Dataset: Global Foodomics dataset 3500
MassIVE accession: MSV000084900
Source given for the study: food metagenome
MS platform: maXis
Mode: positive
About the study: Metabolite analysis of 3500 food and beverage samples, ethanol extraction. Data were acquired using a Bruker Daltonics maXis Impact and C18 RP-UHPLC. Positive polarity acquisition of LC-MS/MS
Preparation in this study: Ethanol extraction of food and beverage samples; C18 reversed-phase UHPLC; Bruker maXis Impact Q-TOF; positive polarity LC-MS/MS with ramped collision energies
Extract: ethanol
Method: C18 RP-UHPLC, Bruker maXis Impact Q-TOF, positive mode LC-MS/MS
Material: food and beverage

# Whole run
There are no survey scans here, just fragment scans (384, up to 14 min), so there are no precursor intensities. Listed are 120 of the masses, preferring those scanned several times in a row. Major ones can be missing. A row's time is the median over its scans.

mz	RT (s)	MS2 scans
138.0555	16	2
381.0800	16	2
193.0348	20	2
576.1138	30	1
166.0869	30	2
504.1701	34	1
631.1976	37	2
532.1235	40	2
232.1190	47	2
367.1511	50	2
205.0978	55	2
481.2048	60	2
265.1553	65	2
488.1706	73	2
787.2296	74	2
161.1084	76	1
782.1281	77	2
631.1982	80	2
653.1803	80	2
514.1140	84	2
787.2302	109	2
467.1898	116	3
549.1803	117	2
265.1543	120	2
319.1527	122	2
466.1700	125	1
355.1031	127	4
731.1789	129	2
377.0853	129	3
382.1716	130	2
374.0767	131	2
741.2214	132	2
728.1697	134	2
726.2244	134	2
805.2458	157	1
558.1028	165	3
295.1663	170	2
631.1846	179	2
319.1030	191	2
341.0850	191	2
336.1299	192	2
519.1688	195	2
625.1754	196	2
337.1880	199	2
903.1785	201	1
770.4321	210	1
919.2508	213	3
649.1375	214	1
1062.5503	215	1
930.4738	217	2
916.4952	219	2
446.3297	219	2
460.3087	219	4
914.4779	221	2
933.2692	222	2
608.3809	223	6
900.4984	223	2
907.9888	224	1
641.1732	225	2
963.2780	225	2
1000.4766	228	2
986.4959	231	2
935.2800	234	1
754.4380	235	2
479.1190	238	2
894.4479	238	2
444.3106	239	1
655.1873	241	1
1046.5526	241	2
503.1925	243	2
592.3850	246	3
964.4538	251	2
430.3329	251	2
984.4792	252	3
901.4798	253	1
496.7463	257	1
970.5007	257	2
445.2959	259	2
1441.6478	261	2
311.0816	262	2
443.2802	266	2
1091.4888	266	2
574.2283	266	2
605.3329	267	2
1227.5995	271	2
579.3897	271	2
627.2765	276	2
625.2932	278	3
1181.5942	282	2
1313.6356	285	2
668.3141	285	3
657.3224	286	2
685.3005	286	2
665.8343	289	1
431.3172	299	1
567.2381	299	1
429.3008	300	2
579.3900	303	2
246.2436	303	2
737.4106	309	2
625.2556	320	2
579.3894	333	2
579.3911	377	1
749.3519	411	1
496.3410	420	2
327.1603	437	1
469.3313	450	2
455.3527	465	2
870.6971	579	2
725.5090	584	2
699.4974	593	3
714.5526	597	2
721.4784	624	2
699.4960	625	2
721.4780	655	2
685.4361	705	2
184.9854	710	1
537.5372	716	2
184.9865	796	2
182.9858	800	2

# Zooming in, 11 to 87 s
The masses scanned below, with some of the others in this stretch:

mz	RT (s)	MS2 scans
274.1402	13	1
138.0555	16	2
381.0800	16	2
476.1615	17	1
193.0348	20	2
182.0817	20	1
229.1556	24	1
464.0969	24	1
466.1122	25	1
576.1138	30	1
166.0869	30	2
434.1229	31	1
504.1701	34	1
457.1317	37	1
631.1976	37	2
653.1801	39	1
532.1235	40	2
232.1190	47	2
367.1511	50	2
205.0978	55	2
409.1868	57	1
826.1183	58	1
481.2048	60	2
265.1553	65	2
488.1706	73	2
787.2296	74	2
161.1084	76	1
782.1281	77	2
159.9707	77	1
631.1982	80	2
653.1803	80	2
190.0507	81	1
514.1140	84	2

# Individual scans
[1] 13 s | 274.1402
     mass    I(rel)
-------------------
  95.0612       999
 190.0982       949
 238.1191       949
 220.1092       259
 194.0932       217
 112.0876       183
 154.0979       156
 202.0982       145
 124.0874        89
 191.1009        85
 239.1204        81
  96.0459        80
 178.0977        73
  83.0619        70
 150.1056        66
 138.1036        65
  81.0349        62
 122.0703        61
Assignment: Likely formula C11H19N3O5 ([M+H]+, ion C11H20N3O5+). Estimated probability 0.97.
Possible structures for C11H19N3O5 [M+H]+ (probability):
O=CC(NCCc1c[nH]cn1)C(O)C(O)C(O)CO (in silico): 0.08
O=C(CNCCc1cnc[nH]1)C(O)C(O)C(O)CO (in silico): 0.05
other: 0.87
Peak assignments:
238.1191: C11H16N3O3+ loss of 2 H2O
220.1092: C11H14N3O2+ loss of 3 H2O
202.0982: C11H12N3O+
194.0932: C9H12N3O2+
190.0982: C10H12N3O+
178.0977: C9H12N3O+
154.0979: C7H12N3O+ loss of C4H8O4
138.1036: C7H12N3+ loss of C4H8O5
124.0874: C6H10N3+ loss of C5H10O5
112.0876: C5H10N3+ loss of C6H10O5
96.0459: C5H6NO+ loss of C6H14N2O4
95.0612: C5H7N2+ loss of C6H13NO5

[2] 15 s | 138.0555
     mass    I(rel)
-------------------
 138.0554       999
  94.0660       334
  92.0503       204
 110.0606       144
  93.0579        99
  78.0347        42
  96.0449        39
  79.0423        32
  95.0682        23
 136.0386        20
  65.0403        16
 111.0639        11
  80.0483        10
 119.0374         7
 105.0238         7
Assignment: Ion formula C7H8NO2+; adduct and structure open. Estimated probability 1.00.
Peak assignments:
138.0554: C7H8NO2+ precursor
110.0606: C6H8NO+ loss of CO
96.0449: C5H6NO+ loss of C2H2O
94.0660: C6H8N+ loss of CO2
93.0579: C6H7N+•
92.0503: C6H6N+ loss of CH2O2
78.0347: C5H4N+ loss of C2H4O2

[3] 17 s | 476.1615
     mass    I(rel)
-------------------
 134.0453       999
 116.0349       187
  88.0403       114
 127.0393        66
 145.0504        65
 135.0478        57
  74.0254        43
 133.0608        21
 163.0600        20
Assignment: Fragments with one fitting formula: 116.0349 C4H6NO3+, 88.0403 C3H6NO2+. Formula: undetermined. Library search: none.

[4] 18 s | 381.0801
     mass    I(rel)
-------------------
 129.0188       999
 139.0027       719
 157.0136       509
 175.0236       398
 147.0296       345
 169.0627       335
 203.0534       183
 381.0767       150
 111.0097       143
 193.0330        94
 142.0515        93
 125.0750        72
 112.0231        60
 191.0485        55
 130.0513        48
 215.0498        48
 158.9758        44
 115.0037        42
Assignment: Ion formula probably C15H18NaO10+. A better scan would help confirm this. Estimated probability 0.81.
Peak assignments:
381.0767: C15H18NaO10+ precursor
203.0534: C6H12NaO6+ loss of C9H6O4
193.0330: C4H10NaO7+ loss of C11H8O3
169.0627: C10H10NaO+
157.0136: C6H5O5+
147.0296: C5H7O5+
129.0188: C5H5O4+
115.0037: C4H3O4+

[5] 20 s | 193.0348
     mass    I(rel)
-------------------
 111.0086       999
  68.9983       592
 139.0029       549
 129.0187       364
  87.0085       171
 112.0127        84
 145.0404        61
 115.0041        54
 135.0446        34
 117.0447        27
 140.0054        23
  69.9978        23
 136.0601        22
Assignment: [M+H]+, C6H8O7, OC(CC(=O)O)(CC(=O)O)C(=O)O, Citric acid [level 2].
Peak assignments:
129.0187: C5H5O4+ loss of CH2O2 + H2O
115.0041: C4H3O4+ loss of C2H6O3
111.0086: C5H3O3+
87.0085: C3H3O3+ loss of C3H6O4
68.9983: C3HO2+ loss of C3H8O5

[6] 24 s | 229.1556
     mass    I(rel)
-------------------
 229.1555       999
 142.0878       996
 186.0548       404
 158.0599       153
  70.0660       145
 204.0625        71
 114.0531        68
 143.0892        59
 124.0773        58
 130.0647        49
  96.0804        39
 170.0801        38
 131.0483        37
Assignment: [M]+ of C11H21N2O3; best candidate, uncertain: Tmap, CC(C(=O)N1CCCC1C(=O)[O-])[N+](C)(C)C. A better scan would help confirm this. Estimated probability 0.65.
Possible structures for C11H20N2O3 [M]+ (probability):
Tmap, CC(C(=O)N1CCCC1C(=O)[O-])[N+](C)(C)C: 0.65
other: 0.35
Peak assignments:
229.1555: C11H21N2O3+ precursor
142.0878: C7H12NO2+ loss of C4H9NO
124.0773: C7H10NO+ loss of C4H11NO2
70.0660: C4H8N+ loss of C7H13NO3

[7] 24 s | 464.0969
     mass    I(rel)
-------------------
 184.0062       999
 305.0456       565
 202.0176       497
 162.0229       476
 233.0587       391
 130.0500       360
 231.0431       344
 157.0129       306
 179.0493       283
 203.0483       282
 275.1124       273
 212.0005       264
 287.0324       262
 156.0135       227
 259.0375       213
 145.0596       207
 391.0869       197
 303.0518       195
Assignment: Fragments with one fitting formula: 130.0500 C5H8NO3+. Formula: undetermined. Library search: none.

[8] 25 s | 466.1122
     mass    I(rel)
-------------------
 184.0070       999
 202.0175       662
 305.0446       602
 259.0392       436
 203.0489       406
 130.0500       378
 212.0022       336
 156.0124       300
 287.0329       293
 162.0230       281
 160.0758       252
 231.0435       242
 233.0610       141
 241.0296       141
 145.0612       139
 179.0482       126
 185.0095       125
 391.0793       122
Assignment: Mass differences fit C2H5NO2 to 391.0793. Fragments with one fitting formula: 145.0612 C5H9N2O3+, 130.0500 C5H8NO3+. Formula: undetermined. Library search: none.

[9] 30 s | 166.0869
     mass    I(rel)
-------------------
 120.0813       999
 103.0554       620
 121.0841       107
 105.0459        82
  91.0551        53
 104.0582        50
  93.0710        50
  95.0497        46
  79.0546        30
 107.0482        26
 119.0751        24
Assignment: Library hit: Phenylalanine; C9H11NO2; [M+H]+; NC(Cc1ccccc1)C(=O)O.
Peak assignments:
120.0813: C8H10N+ phenylalanine immonium
103.0554: C8H7+ loss of CH5NO2
95.0497: C6H7O+ loss of C3H5NO
93.0710: C7H9+ (piece *Cc1ccccc1)
91.0551: C7H7+ benzyl/tropylium
79.0546: C6H7+ (piece *c1ccccc1)

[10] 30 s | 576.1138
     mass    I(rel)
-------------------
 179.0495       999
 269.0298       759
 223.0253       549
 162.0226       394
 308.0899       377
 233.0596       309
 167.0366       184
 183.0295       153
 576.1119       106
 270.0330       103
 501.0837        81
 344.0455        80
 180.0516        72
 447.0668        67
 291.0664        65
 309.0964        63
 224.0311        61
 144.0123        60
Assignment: Ranked ion formulas (unconfirmed): C21H26N3O14S+ 0.12. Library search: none.

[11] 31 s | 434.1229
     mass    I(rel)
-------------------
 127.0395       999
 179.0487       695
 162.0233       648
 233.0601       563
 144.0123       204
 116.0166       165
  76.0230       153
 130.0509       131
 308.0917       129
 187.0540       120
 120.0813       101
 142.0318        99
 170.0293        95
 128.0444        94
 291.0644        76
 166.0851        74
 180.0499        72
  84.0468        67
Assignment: Likely formula C16H23N3O9S ([M+H]+, ion C16H24N3O9S+). Estimated probability 0.96. Likely class: Carboxylic acids and derivatives.
Peak assignments:
308.0917: C10H18N3O6S+ loss of C6H6O3
187.0540: C7H11N2O2S+
162.0233: C5H8NO3S+
144.0123: C5H6NO2S+
130.0509: C5H8NO3+
127.0395: C6H7O3+
120.0813: C8H10N+
116.0166: C4H6NOS+

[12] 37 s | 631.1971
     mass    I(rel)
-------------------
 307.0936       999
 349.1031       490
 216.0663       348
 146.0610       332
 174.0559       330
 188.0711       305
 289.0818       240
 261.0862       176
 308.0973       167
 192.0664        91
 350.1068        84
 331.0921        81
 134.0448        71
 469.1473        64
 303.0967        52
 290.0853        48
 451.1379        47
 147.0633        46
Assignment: Likely formula C26H34N2O16 ([M+H]+, ion C26H35N2O16+). Estimated probability 0.98.
Possible structures for C26H34N2O16 [M+H]+ (probability):
O=C(O)CC(NC(=O)CC1C(=O)N(C2OC(CO)C(OC3OC(CO)C(O)C(O)C3O)C(O)C2O)c2ccccc21)C(=O)O: 0.10
O=C(O)CC(NC(=O)Cc1cn(C2OC(CO)C(O)C(O)C2OC2OC(CO)C(O)C(O)C2O)c2cccc(O)c12)C(=O)O (in silico): 0.03
other: 0.87
Peak assignments:
469.1473: C20H25N2O11+ loss of C6H10O5
451.1379: C20H23N2O10+ loss of C6H12O6
349.1031: C13H19NO10+•
307.0936: C14H15N2O6+
289.0818: C11H15NO8+•
261.0862: C10H15NO7+•
216.0663: C12H10NO3+
192.0664: C10H10NO3+
188.0711: C11H10NO2+
174.0559: C10H8NO2+
146.0610: C9H8NO+
134.0448: C4H8NO4+

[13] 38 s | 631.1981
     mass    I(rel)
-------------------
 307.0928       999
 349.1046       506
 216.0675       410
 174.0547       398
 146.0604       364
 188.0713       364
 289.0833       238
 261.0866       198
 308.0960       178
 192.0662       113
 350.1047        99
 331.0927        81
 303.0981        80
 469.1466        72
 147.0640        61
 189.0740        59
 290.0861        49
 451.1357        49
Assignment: Likely formula C26H34N2O16 ([M+H]+, ion C26H35N2O16+). Estimated probability 0.98.
Possible structures for C26H34N2O16 [M+H]+ (probability):
O=C(O)CC(NC(=O)CC1C(=O)N(C2OC(CO)C(OC3OC(CO)C(O)C(O)C3O)C(O)C2O)c2ccccc21)C(=O)O: 0.10
O=C(O)CC(NC(=O)Cc1cn(C2OC(CO)C(O)C(O)C2OC2OC(CO)C(O)C(O)C2O)c2cccc(O)c12)C(=O)O (in silico): 0.03
other: 0.87
Peak assignments:
469.1466: C20H25N2O11+ loss of C6H10O5
451.1357: C20H23N2O10+ loss of C6H12O6
349.1046: C16H17N2O7+
331.0927: C16H15N2O6+
307.0928: C14H15N2O6+
303.0981: C15H15N2O5+
289.0833: C14H13N2O5+
261.0866: C10H15NO7+•
216.0675: C12H10NO3+
192.0662: C10H10NO3+
188.0713: C11H10NO2+
146.0604: C9H8NO+

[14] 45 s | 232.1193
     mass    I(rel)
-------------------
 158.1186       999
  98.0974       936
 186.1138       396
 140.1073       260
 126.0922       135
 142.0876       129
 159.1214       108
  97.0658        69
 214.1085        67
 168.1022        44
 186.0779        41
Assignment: Likely formula C10H17NO5 ([M+H]+, ion C10H18NO5+). Estimated probability 0.88.
Peak assignments:
214.1085: C10H16NO4+ loss of H2O
186.1138: C9H16NO3+ loss of CH2O2
186.0779: C8H12NO4+ loss of C2H6O
168.1022: C9H14NO2+ loss of CH2O2 + H2O
158.1186: C8H16NO2+ loss of C2H2O3
142.0876: C7H12NO2+ loss of C3H6O3
140.1073: C8H14NO+ loss of C2H4O4
126.0922: C7H12NO+ loss of C3H6O4
98.0974: C6H12N+ loss of C4H6O5
97.0658: C6H9O+ loss of C4H9NO4

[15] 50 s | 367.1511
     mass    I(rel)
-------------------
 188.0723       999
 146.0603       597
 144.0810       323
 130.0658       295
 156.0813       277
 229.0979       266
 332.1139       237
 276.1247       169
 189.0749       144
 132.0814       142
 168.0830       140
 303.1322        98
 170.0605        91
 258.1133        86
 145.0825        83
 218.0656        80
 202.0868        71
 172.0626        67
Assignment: Formula C17H22N2O7, ion [M+H]+. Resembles 1-beta-D-Glucopyranosyl-L-tryptophan (C1(CO)OC(n2cc(CC(N)C(=O)O)c3ccccc32)C(O)C(O)C1O) but not peak for peak; possibly an isomer.
Peak assignments:
332.1139: C17H18NO6+ loss of H2O + NH3
276.1247: C15H18NO4+ loss of C2H5NO3
258.1133: C15H16NO3+ loss of C2H7NO4
229.0979: C13H13N2O2+ loss of C4H10O5
202.0868: C12H12NO2+ loss of C5H11NO5
188.0723: C11H10NO2+ loss of C6H13NO5
170.0605: C11H8NO+ loss of C6H15NO6
156.0813: C11H10N+
146.0603: C9H8NO+
144.0810: C10H10N+
132.0814: C9H10N+
130.0658: C9H8N+

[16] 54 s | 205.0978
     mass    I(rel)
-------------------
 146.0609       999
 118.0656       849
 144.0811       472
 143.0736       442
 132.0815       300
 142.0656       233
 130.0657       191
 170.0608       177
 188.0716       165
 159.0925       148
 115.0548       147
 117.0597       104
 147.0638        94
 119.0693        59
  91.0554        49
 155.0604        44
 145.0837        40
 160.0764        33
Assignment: Tryptophan, C11H12N2O2, [M+H]+, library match (level 2). SMILES NC(Cc1c[nH]c2ccccc12)C(=O)O.
Peak assignments:
188.0716: C11H10NO2+ loss of NH3
170.0608: C11H8NO+ loss of H2O + NH3
159.0925: C10H11N2+ tryptophan immonium
146.0609: C9H8NO+ loss of C2H5NO
144.0811: C10H10N+ loss of CH3NO2
143.0736: C10H9N+•
142.0656: C10H8N+ loss of CH5NO2
132.0815: C9H10N+ (piece *Cc1c[nH]c2ccccc12)
130.0657: C9H8N+ indolylmethyl (quinolinium)
118.0656: C8H8N+ (piece *c1c[nH]c2ccccc12)
115.0548: C9H7+ loss of C2H6N2O2
91.0554: C7H7+ loss of C4H6N2O2

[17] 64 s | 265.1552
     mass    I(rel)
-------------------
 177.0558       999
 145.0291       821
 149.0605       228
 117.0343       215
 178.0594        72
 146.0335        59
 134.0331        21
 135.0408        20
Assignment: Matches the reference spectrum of Feruloylputrescine. Formula C14H20N2O3, ion [M+H]+, structure COc1cc(C=CC(=O)NCCCCN)ccc1O.
Peak assignments:
177.0558: C10H9O3+ feruloyl acylium
149.0605: C9H9O2+ (piece *C=Cc1ccc(O)c(OC)c1)
145.0291: C9H5O2+
117.0343: C8H5O+ loss of C6H16N2O2

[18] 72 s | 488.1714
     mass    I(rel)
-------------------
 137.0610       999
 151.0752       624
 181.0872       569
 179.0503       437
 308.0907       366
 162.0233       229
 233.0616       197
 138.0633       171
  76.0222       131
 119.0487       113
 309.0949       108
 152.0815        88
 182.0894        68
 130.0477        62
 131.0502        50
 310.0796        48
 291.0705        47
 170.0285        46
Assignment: Likely formula C20H29N3O9S ([M+H]+, ion C20H30N3O9S+). Estimated probability 0.98.
Possible structures for C20H29N3O9S [M+H]+ (probability):
COc1cc(C(CCO)SCC(NC(=O)CCC(N)C(=O)O)C(=O)NCC(=O)O)ccc1O (in silico): 0.18
COc1cc(CC(CO)SCC(NC(=O)CCC(N)C(=O)O)C(=O)NCC(=O)O)ccc1O: 0.06
other: 0.76
Peak assignments:
291.0705: C15H15O4S+ loss of C5H15N3O5
181.0872: C10H13O3+
170.0285: C7H8NO2S+
162.0233: C5H8NO3S+
137.0610: C8H9O2+
131.0502: C9H7O+
119.0487: C6H5N3+•
76.0222: C2H6NS+

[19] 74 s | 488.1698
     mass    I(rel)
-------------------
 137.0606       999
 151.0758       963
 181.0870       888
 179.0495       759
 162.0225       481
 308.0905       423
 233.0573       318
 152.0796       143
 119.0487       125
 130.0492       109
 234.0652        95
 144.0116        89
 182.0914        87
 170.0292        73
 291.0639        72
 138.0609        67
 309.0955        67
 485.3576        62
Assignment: Likely formula C20H29N3O9S ([M+H]+, ion C20H30N3O9S+). Estimated probability 0.98.
Possible structures for C20H29N3O9S [M+H]+ (probability):
COc1cc(C(CCO)SCC(NC(=O)CCC(N)C(=O)O)C(=O)NCC(=O)O)ccc1O (in silico): 0.18
COc1cc(CC(CO)SCC(NC(=O)CCC(N)C(=O)O)C(=O)NCC(=O)O)ccc1O: 0.06
other: 0.76
Peak assignments:
291.0639: C13H11N2O6+
233.0573: C11H9N2O4+
181.0870: C10H13O3+
162.0225: C5H8NO3S+
151.0758: C9H11O2+
144.0116: C5H6NO2S+
137.0606: C8H9O2+
119.0487: C6H5N3+•

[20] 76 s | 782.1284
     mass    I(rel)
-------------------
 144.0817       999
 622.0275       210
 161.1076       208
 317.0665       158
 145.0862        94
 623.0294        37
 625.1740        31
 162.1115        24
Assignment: Fragments with one fitting formula: 161.1076 C10H13N2+, 144.0817 C10H10N+. Formula: undetermined. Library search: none.

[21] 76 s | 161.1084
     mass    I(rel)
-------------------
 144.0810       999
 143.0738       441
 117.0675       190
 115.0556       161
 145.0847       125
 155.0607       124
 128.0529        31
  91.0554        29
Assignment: Ion formula C10H13N2+; adduct and structure open. Estimated probability 1.00.
Peak assignments:
144.0810: C10H10N+ loss of NH3
143.0738: C10H9N+•
115.0556: C9H7+ loss of CH6N2

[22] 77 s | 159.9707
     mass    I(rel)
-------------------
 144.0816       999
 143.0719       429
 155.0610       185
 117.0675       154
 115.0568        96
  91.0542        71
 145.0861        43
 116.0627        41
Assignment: Formula: undetermined. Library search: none.

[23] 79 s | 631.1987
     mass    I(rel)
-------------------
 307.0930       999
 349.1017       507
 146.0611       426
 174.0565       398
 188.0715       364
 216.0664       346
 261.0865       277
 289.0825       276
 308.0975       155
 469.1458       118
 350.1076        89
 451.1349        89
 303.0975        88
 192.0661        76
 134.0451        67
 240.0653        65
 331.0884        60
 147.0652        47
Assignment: Likely formula C26H34N2O16 ([M+H]+, ion C26H35N2O16+). Estimated probability 0.98.
Possible structures for C26H34N2O16 [M+H]+ (probability):
O=C(O)CC(NC(=O)CC1C(=O)N(C2OC(CO)C(OC3OC(CO)C(O)C(O)C3O)C(O)C2O)c2ccccc21)C(=O)O: 0.10
O=C(O)CC(NC(=O)Cc1cn(C2OC(CO)C(O)C(O)C2OC2OC(CO)C(O)C(O)C2O)c2cccc(O)c12)C(=O)O (in silico): 0.03
other: 0.87
Peak assignments:
349.1017: C13H19NO10+•
307.0930: C14H15N2O6+
289.0825: C14H13N2O5+
261.0865: C10H15NO7+•
216.0664: C12H10NO3+
192.0661: C10H10NO3+
188.0715: C11H10NO2+
174.0565: C10H8NO2+
146.0611: C9H8NO+
134.0451: C4H8NO4+

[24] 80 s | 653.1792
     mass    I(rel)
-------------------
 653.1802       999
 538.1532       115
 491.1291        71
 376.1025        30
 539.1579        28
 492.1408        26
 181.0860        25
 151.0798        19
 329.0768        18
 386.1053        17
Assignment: Elutes with scan 23, and the two masses fit one molecule, C26H34N2O16, as [M+H]+ there and [M+Na]+ here. So this ion is probably C26H34N2NaO16+.
Peak assignments:
653.1802: C26H34N2NaO16+ precursor
491.1291: C20H24N2NaO11+ loss of C6H10O5
386.1053: C23H16NO5+
376.1025: C16H19NNaO8+
329.0768: C14H14N2NaO6+
181.0860: C10H13O3+

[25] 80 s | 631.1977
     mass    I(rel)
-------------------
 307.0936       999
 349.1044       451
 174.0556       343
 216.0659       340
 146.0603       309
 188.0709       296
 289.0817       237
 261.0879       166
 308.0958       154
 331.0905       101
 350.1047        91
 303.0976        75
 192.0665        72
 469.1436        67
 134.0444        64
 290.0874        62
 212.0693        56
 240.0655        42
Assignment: Likely formula C26H34N2O16 ([M+H]+, ion C26H35N2O16+). Estimated probability 0.98.
Possible structures for C26H34N2O16 [M+H]+ (probability):
O=C(O)CC(NC(=O)CC1C(=O)N(C2OC(CO)C(OC3OC(CO)C(O)C(O)C3O)C(O)C2O)c2ccccc21)C(=O)O: 0.10
O=C(O)CC(NC(=O)Cc1cn(C2OC(CO)C(O)C(O)C2OC2OC(CO)C(O)C(O)C2O)c2cccc(O)c12)C(=O)O (in silico): 0.03
other: 0.87
Peak assignments:
349.1044: C16H17N2O7+
331.0905: C10H19O12+
307.0936: C14H15N2O6+
303.0976: C15H15N2O5+
289.0817: C11H15NO8+•
261.0879: C13H13N2O4+
216.0659: C12H10NO3+
192.0665: C10H10NO3+
188.0709: C11H10NO2+
174.0556: C10H8NO2+
146.0603: C9H8NO+

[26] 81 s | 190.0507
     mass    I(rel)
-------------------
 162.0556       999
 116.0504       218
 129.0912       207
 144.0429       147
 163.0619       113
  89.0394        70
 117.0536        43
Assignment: [M+H]+ of C10H7NO3, probably Kynurenic acid, O=C(O)c1cc(=O)c2ccccc2[nH]1. Estimated probability 0.78.
Possible structures for C10H7NO3 [M+H]+ (probability):
Kynurenic acid, O=C(O)c1cc(=O)c2ccccc2[nH]1: 0.78
8-hydroxy-2-quinolinecarboxylic acid, O=C(O)c1ccc2cccc(O)c2n1: 0.05
other: 0.17
Peak assignments:
162.0556: C9H8NO2+ loss of CO
116.0504: C8H6N+ loss of C2H2O3
89.0394: C7H5+ loss of C3H3NO3

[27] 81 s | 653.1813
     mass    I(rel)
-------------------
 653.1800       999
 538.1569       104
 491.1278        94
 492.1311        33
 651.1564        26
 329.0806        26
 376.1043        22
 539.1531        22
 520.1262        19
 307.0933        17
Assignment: Elutes with scan 23, and the two masses fit one molecule, C26H34N2O16, as [M+H]+ there and [M+Na]+ here. So this ion is probably C26H34N2NaO16+.
Peak assignments:
653.1800: C26H34N2NaO16+ precursor
376.1043: C18H18NO8+
307.0933: C14H15N2O6+

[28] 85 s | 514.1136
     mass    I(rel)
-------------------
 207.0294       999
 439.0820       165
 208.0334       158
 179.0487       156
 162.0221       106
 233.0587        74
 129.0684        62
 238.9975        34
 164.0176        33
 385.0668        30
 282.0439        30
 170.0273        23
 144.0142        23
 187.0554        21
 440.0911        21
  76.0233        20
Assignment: Ion formula probably C20H24N3O11S+. Estimated probability 0.66.
Peak assignments:
439.0820: C18H19N2O9S+ loss of C2H5NO2
207.0294: C10H7O5+

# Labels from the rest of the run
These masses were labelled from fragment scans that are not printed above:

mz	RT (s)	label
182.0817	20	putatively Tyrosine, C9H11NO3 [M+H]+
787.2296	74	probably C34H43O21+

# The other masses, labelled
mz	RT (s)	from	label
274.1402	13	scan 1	probably C11H19N3O5 [M+H]+
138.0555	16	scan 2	C7H8NO2+
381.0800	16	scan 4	tentatively C15H18NaO10+
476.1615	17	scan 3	unlabelled
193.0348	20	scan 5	putatively Citric acid, C6H8O7 [M+H]+
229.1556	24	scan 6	tentatively Tmap, C11H21N2O3 [M]+
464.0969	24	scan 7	unlabelled
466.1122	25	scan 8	unlabelled
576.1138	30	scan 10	unlabelled
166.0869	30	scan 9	putatively Phenylalanine, C9H11NO2 [M+H]+
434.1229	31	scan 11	probably C16H23N3O9S [M+H]+
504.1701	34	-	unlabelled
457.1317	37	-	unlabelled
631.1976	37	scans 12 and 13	probably C26H34N2O16 [M+H]+
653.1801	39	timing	probably [M+Na]+ of the molecule that gives 631.1976 (C26H34N2O16)
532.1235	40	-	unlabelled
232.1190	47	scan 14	probably C10H17NO5 [M+H]+
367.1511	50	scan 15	tentatively 1-beta-D-Glucopyranosyl-L-tryptophan or an isomer, C17H22N2O7 [M+H]+
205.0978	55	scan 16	putatively Tryptophan, C11H12N2O2 [M+H]+
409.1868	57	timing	probably [2M+H]+ of the molecule that gives 205.0978 (putatively Tryptophan)
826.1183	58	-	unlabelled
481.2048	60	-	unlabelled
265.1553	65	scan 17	putatively Feruloylputrescine, C14H20N2O3 [M+H]+
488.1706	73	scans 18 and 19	probably C20H29N3O9S [M+H]+
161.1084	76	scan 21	C10H13N2+
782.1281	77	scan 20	unlabelled
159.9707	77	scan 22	unlabelled
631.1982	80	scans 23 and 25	probably C26H34N2O16 [M+H]+
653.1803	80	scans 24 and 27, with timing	probably [M+Na]+ of the molecule that gives 631.1982 (C26H34N2O16)
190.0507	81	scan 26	likely Kynurenic acid, C10H7NO3 [M+H]+
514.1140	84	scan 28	tentatively C20H24N3O11S+

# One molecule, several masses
- At 37 s, 2 masses probably come from one molecule, C26H34N2O16: 631.1976 [M+H]+ and 653.1801 [M+Na]+.
- At 55 s, 2 masses probably come from one molecule, putatively Tryptophan (C11H12N2O2): 205.0978 [M+H]+ and 409.1868 [2M+H]+.
- At 80 s, 2 masses probably come from one molecule, C26H34N2O16: 631.1982 [M+H]+ and 653.1803 [M+Na]+.